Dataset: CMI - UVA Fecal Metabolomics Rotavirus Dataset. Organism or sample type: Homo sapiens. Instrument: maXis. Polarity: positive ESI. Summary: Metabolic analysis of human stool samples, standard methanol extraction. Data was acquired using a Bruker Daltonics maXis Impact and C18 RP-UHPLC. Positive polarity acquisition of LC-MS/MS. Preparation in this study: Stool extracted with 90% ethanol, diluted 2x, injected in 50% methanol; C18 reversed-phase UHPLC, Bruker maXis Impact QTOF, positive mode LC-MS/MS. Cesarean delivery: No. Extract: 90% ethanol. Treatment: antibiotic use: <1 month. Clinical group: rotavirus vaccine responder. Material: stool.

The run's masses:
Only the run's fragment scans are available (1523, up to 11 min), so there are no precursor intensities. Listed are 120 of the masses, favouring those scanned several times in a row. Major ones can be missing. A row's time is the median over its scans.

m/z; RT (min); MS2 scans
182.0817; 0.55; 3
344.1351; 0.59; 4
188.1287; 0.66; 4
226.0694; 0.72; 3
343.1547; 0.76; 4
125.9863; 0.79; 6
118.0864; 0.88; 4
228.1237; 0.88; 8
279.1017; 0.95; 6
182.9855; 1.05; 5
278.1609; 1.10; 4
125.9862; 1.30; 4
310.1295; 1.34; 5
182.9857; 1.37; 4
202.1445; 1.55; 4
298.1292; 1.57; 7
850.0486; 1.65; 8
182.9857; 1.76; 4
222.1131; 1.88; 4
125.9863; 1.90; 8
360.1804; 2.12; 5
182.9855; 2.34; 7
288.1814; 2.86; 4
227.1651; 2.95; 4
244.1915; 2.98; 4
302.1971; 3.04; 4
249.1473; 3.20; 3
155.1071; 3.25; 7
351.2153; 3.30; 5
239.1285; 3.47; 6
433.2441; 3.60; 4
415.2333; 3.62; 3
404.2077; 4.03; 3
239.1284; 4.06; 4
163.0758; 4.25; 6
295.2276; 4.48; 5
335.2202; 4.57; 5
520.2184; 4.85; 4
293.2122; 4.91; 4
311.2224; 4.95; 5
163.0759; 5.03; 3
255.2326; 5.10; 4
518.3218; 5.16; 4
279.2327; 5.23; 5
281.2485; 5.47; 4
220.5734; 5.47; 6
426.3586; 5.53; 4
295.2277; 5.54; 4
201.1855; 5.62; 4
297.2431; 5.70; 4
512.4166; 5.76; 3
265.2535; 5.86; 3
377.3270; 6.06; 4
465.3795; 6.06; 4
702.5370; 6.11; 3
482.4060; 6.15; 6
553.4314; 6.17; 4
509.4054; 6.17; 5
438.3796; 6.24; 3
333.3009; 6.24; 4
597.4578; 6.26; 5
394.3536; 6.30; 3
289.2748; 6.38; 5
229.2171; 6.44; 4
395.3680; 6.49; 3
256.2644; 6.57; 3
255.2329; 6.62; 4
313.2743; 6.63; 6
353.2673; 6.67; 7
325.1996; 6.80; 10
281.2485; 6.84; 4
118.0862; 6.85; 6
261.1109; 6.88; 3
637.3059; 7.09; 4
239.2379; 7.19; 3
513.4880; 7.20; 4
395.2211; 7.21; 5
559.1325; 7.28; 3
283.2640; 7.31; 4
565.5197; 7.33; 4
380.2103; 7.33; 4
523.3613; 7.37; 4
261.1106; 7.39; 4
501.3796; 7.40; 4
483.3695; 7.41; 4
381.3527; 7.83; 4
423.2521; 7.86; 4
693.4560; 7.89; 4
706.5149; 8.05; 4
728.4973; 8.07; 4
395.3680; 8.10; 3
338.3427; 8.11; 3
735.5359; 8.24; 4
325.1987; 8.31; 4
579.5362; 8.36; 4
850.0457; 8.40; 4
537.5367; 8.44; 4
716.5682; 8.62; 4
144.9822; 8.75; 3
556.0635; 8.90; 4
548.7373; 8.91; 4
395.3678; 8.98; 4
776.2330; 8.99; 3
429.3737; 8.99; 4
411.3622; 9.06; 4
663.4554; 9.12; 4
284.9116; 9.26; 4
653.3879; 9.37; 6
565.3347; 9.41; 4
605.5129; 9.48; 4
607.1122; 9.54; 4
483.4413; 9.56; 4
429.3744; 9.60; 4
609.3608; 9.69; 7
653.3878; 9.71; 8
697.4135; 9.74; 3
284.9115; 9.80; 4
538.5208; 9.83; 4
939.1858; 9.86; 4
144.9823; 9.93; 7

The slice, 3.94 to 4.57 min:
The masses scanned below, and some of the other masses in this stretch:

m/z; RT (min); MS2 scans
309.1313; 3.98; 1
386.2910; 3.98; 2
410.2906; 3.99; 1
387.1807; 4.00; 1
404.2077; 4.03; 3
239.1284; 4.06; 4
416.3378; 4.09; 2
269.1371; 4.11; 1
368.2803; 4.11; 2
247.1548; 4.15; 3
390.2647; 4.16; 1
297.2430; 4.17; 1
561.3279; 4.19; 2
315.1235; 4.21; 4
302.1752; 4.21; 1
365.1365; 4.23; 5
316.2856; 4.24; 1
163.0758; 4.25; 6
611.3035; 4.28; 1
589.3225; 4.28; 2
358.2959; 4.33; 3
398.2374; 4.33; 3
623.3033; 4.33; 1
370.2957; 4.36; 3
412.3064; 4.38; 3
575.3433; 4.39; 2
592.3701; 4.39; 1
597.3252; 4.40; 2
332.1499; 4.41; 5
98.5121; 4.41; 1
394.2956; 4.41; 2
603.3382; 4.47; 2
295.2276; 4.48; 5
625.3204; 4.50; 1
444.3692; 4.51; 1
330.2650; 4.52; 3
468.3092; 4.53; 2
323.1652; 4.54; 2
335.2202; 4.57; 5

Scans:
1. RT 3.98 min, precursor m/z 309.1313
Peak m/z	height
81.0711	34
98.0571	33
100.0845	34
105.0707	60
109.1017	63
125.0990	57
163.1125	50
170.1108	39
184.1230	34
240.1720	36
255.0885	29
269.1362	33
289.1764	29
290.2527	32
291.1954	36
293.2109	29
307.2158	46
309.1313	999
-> Best ion formula, uncertain: C14H22NaO6+. This ion alone may not settle the call.

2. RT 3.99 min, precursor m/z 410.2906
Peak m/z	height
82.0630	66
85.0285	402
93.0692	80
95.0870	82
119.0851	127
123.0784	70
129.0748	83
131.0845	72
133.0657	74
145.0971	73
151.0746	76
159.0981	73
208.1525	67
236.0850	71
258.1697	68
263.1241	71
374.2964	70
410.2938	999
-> By mass alone: 145.0971 C6H13N2O2+, 119.0851 C9H11+, 93.0692 C7H9+, 85.0285 C4H5O2+. No formula scored well. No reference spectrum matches.

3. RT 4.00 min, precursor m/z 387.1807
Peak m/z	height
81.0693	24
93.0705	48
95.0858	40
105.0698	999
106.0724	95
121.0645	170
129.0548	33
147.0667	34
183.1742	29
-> [M+H]+ of C22H26O6; best candidate, uncertain: Cc1ccc(C2OC3COC(c4ccc(C)cc4)OC3C(C(O)CO)O2)cc1.
Structure candidates for C22H26O6 [M+H]+, most likely first:
- Cc1ccc(C2OC3COC(c4ccc(C)cc4)OC3C(C(O)CO)O2)cc1, p=50%
- Cc1ccc(C2OCC(C3OC(c4ccc(C)cc4)OC3C(O)CO)O2)cc1, p=5%
- Cc1ccc(C2OCC(C(O)C(O)C3COC(c4ccc(C)cc4)O3)O2)cc1, p=4%
- none of these, p=41%
Peaks:
- 93.0705 C7H9+
- 95.0858 C7H11+
- 105.0698 C8H9+
- 121.0645 C8H9O+

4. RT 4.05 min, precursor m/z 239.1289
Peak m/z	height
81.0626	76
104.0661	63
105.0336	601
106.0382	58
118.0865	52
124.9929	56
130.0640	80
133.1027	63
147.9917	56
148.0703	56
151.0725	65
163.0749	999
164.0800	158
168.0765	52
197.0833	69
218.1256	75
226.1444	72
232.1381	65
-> Best ion formula, uncertain: C13H19O4+.
Peaks:
- 105.0336 C7H5O+
- 163.0749 C10H11O2+ (loss of C3H8O2)

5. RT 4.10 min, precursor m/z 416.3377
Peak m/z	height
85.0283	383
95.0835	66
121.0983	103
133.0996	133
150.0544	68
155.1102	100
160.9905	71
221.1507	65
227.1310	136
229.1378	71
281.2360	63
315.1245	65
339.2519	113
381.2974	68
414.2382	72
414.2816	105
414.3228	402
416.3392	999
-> Best ion formula, uncertain: C23H46NO5+.

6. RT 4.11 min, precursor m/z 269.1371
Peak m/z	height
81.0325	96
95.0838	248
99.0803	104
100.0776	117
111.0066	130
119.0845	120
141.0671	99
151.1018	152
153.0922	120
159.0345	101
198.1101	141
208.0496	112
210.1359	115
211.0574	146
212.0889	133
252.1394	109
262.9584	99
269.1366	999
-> Best ion formula, uncertain: C12H22NaO5+. This ion alone may not settle the call.

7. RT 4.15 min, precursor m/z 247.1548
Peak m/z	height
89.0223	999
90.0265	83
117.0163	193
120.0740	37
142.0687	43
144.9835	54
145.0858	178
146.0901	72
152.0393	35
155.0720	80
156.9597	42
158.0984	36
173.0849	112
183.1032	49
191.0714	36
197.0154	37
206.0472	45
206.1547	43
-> The ion is C12H23O5+. This scan alone may not settle the call.

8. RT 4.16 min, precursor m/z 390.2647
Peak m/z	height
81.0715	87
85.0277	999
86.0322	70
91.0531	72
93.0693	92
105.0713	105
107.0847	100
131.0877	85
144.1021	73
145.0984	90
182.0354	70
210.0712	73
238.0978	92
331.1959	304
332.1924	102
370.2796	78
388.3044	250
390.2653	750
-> The ion is C23H36NO4+. This scan alone may not settle the call.
Peaks:
- 85.0277 C4H5O2+
- 93.0693 C7H9+
- 107.0847 C8H11+
- 144.1021 C7H14NO2+
- 390.2653 C23H36NO4+ precursor

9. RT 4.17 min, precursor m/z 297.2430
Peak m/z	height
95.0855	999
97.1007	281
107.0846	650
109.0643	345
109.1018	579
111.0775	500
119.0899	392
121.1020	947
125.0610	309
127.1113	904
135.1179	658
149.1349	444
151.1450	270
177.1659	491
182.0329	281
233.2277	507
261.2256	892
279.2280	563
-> The ion is C18H33O3+.

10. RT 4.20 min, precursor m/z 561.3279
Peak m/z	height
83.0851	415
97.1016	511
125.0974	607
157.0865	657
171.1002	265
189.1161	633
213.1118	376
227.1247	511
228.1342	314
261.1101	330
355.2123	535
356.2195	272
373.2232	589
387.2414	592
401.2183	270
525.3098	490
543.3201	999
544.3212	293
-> The ion is C28H49O11+. This scan alone may not settle the call.

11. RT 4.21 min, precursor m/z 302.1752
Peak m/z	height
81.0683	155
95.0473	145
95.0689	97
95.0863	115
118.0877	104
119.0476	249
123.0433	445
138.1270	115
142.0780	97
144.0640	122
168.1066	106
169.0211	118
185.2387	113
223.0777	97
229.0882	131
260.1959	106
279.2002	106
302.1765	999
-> Best ion formula, uncertain: C18H24NO3+.

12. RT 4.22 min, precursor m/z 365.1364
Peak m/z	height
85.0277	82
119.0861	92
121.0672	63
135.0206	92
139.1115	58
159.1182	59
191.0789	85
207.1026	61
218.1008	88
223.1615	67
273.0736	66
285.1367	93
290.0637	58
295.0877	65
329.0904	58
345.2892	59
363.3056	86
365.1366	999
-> Best ion formula, uncertain: C20H22NaO5+.

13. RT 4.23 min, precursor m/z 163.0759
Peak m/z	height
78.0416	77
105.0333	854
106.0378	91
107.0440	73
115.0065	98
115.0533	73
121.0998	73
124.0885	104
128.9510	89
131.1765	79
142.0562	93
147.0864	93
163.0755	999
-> Ion C10H11O2+, likely [M+H]+ of C10H10O2; structure open.
Structure candidates for C10H10O2 [M+H]+, most likely first:
- Benzoylacetone, CC(=O)CC(=O)c1ccccc1, p=36%
- 1-(7-methoxycyclohepta-1,3,4,6-tetraen-1-yl)ethanone, COC1=CC=C=CC=C1C(C)=O, p=18%
- 3-methyl-2,4-benzodioxepine, CC1OC=c2ccccc2=CO1, p=14%
- Allyl benzoate, C=CCOC(=O)c1ccccc1, p=6%
- none of these, p=26%
Peaks:
- 105.0333 C7H5O+ (loss of C3H6O)
- 115.0533 C9H7+ (loss of CH4O2)
- 163.0755 C10H11O2+ precursor

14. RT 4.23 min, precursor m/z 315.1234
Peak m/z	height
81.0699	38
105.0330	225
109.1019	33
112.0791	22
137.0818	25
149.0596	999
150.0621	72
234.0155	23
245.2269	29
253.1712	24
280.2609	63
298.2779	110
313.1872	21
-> [M+H]+ of C18H18O5; probably Diethylene glycol dibenzoate, O=C(OCCOCCOC(=O)c1ccccc1)c1ccccc1 or a near isomer. This scan alone may not settle the call.
Structure candidates for C18H18O5 [M+H]+, most likely first:
- Diethylene glycol dibenzoate, O=C(OCCOCCOC(=O)c1ccccc1)c1ccccc1, p=47%
- none of these, p=53%
Peaks:
- 105.0330 C7H5O+
- 149.0596 C9H9O2+

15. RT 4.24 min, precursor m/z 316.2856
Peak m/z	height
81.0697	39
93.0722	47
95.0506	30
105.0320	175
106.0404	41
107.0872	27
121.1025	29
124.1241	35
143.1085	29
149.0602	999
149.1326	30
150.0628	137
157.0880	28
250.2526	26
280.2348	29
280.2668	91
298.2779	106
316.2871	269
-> The ion is C18H38NO3+. This scan alone may not settle the call.

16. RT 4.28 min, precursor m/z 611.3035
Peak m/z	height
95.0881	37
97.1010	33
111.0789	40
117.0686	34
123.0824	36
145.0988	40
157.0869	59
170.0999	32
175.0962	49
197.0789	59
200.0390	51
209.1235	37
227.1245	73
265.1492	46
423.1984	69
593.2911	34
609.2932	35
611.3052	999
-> Best ion formula, uncertain: C29H48NaO12+. This ion alone may not settle the call.

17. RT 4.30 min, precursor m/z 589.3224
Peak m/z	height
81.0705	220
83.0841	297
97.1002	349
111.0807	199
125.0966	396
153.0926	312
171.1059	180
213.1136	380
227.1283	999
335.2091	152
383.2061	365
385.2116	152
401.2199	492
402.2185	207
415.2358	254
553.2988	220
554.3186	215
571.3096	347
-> The ion is C29H49O12+. This scan alone may not settle the call.

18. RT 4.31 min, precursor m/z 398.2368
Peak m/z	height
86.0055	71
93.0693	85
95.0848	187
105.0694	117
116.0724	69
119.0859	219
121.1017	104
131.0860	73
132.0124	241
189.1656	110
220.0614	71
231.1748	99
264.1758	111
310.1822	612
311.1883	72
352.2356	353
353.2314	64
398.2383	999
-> Best ion formula, uncertain: C21H36NO4S+.
Structure candidates for C21H35NO4S [M+H]+, most likely first:
- CCCCCC1OC1CC=CCC=CCC=CCCCC(=O)NS(C)(=O)=O, p=19%
- none of these, p=81%
Peaks:
- 86.0055 C3H4NS+
- 93.0693 C7H9+
- 95.0848 C7H11+
- 105.0694 C8H9+
- 119.0859 C9H11+
- 121.1017 C9H13+
- 131.0860 C10H11+
- 132.0124 C4H6NO2S+
- 231.1748 C16H23O+
- 310.1822 C17H28NO2S+ (loss of C4H8O2)
- 398.2383 C21H36NO4S+ precursor

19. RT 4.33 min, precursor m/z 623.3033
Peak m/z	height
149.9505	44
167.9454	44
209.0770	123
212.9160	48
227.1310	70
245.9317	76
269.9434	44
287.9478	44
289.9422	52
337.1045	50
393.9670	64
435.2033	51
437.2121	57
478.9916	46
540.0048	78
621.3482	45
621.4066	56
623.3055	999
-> Best ion formula, uncertain: C30H48NaO12+. This ion alone may not settle the call.

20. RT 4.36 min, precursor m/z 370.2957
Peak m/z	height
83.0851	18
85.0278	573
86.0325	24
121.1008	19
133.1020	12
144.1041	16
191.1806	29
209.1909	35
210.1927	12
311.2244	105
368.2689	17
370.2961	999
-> The ion is C21H40NO4+. This scan alone may not settle the call.
Peaks:
- 85.0278 C4H5O2+
- 209.1909 C14H25O+
- 370.2961 C21H40NO4+ precursor

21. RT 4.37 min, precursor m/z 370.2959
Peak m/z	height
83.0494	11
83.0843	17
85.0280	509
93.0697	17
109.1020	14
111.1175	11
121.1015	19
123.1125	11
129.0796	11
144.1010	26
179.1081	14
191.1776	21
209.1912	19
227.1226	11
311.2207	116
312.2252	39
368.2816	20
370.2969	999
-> Lipid: CAR 14:1 (C21H39NO4, [M+H]+).
Peaks:
- 85.0280 C4H5O2+
- 144.1010 C7H14NO2+
- 311.2207 C18H31O4+ (loss of C3H9N)
- 370.2969 C21H40NO4+ precursor

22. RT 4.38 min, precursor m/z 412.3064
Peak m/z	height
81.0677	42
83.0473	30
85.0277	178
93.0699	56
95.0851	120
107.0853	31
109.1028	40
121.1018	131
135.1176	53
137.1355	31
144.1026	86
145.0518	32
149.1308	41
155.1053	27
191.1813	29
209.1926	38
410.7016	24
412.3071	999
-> Lipid: CAR 16:2;O (C23H41NO5, [M+H]+).
Peaks:
- 85.0277 C4H5O2+
- 93.0699 C7H9+
- 95.0851 C7H11+
- 107.0853 C8H11+
- 121.1018 C9H13+
- 135.1176 C10H15+
- 144.1026 C7H14NO2+
- 145.0518 C9H7NO+•
- 412.3071 C23H42NO5+ precursor

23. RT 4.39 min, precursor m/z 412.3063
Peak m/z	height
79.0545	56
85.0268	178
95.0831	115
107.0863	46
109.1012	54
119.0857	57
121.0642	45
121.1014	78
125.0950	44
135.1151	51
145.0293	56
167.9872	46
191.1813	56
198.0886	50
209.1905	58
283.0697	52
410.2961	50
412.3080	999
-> Best ion formula, uncertain: C23H42NO5+.

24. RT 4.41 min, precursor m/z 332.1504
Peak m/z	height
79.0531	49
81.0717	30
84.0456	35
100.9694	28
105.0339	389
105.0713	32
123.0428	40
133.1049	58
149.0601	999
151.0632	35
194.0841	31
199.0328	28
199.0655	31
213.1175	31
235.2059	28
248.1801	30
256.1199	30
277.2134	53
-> The ion is C18H22NO5+.
Peaks:
- 105.0339 C7H5O+
- 149.0601 C9H9O2+

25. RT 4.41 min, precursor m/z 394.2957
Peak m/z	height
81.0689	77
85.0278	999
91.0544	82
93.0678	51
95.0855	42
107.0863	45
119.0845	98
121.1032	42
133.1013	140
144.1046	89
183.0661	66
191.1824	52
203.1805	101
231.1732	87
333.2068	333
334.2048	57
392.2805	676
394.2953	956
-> The ion is C23H40NO4+. Class: Fatty Acyls.
Peaks:
- 81.0689 C6H9+
- 85.0278 C4H5O2+
- 91.0544 C7H7+
- 95.0855 C7H11+
- 107.0863 C8H11+
- 133.1013 C10H13+
- 183.0661 C9H11O4+
- 203.1805 C15H23+
- 394.2953 C23H40NO4+ precursor

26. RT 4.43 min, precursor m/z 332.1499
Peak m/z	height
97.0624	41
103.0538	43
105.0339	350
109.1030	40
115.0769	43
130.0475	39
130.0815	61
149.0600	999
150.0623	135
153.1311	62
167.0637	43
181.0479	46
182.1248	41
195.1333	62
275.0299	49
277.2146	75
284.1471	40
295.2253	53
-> The ion is C18H22NO5+.
Peaks:
- 103.0538 C8H7+
- 105.0339 C7H5O+
- 149.0600 C9H9O2+

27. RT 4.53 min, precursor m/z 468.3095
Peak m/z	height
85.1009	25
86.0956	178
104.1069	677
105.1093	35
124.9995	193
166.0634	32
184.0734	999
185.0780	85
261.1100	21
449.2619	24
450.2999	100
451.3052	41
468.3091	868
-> [M+H]+ of LPC 14:0, C22H46NO7P (rule-based lipid annotation).
Peaks:
- 86.0956 C5H12N+
- 104.1069 C5H14NO+
- 124.9995 C2H6O4P+
- 184.0734 C5H15NO4P+
- 450.2999 C22H45NO6P+ (loss of H2O)
- 468.3091 C22H47NO7P+ precursor

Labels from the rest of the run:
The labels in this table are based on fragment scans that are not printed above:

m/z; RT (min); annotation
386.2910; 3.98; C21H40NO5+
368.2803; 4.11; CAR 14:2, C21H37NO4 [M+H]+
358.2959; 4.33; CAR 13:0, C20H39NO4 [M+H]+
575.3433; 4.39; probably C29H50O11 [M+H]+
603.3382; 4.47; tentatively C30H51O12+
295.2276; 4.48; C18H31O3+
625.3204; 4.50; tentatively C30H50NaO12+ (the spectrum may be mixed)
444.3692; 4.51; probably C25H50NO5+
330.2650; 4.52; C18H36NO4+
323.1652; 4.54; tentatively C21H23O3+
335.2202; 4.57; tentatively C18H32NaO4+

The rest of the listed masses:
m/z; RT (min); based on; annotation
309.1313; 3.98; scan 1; tentatively C14H22NaO6+
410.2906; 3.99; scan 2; not assigned
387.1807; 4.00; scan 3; tentatively Cc1ccc(C2OC3COC(c4ccc(C)cc4)OC3C(C(O)CO)O2)cc1, C22H26O6 [M+H]+
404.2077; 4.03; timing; probably [M+NH4]+ of the molecule that gives 387.1807 (C22H26O6)
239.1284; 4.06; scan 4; tentatively C13H19O4+
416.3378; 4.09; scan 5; tentatively C23H46NO5+
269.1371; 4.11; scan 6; tentatively C12H22NaO5+
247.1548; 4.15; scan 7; probably C12H23O5+
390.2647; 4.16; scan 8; probably C23H36NO4+
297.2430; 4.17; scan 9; probably C18H33O3+
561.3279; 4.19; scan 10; probably C28H49O11+
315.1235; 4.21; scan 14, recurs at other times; likely Diethylene glycol dibenzoate or an isomer, C18H18O5 [M+H]+, usually a lab contaminant (perhaps background, or a peak's tail)
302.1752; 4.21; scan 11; tentatively C18H24NO3+
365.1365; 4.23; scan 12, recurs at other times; tentatively C20H22NaO5+ (perhaps background, or a peak's tail)
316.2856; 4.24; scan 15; probably C18H38NO3+
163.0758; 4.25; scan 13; probably C10H10O2 [M+H]+
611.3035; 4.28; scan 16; tentatively C29H48NaO12+
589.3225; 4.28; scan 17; probably C29H49O12+
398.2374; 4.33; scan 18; tentatively C21H36NO4S+
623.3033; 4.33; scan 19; tentatively C30H48NaO12+
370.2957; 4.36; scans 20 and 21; CAR 14:1, C21H39NO4 [M+H]+
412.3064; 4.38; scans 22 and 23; CAR 16:2;O, C23H41NO5 [M+H]+
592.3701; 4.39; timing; probably [M+NH4]+ of the molecule that gives 575.3433 (C29H50O11)
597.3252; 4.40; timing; probably [M+Na]+ of the molecule that gives 575.3433 (C29H50O11)
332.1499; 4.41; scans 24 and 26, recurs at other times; C18H22NO5+ (perhaps background, or a peak's tail)
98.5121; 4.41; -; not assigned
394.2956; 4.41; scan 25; C23H40NO4+
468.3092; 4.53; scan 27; LPC 14:0, C22H46NO7P [M+H]+

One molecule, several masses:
- At 4.00 min, 2 masses probably come from one molecule, tentatively Cc1ccc(C2OC3COC(c4ccc(C)cc4)OC3C(C(O)CO)O2)cc1 (C22H26O6): 387.1807 [M+H]+ and 404.2077 [M+NH4]+.
- At 4.39 min, 3 masses probably come from one molecule, C29H50O11: 575.3433 [M+H]+, 597.3252 [M+Na]+ and 592.3701 [M+NH4]+.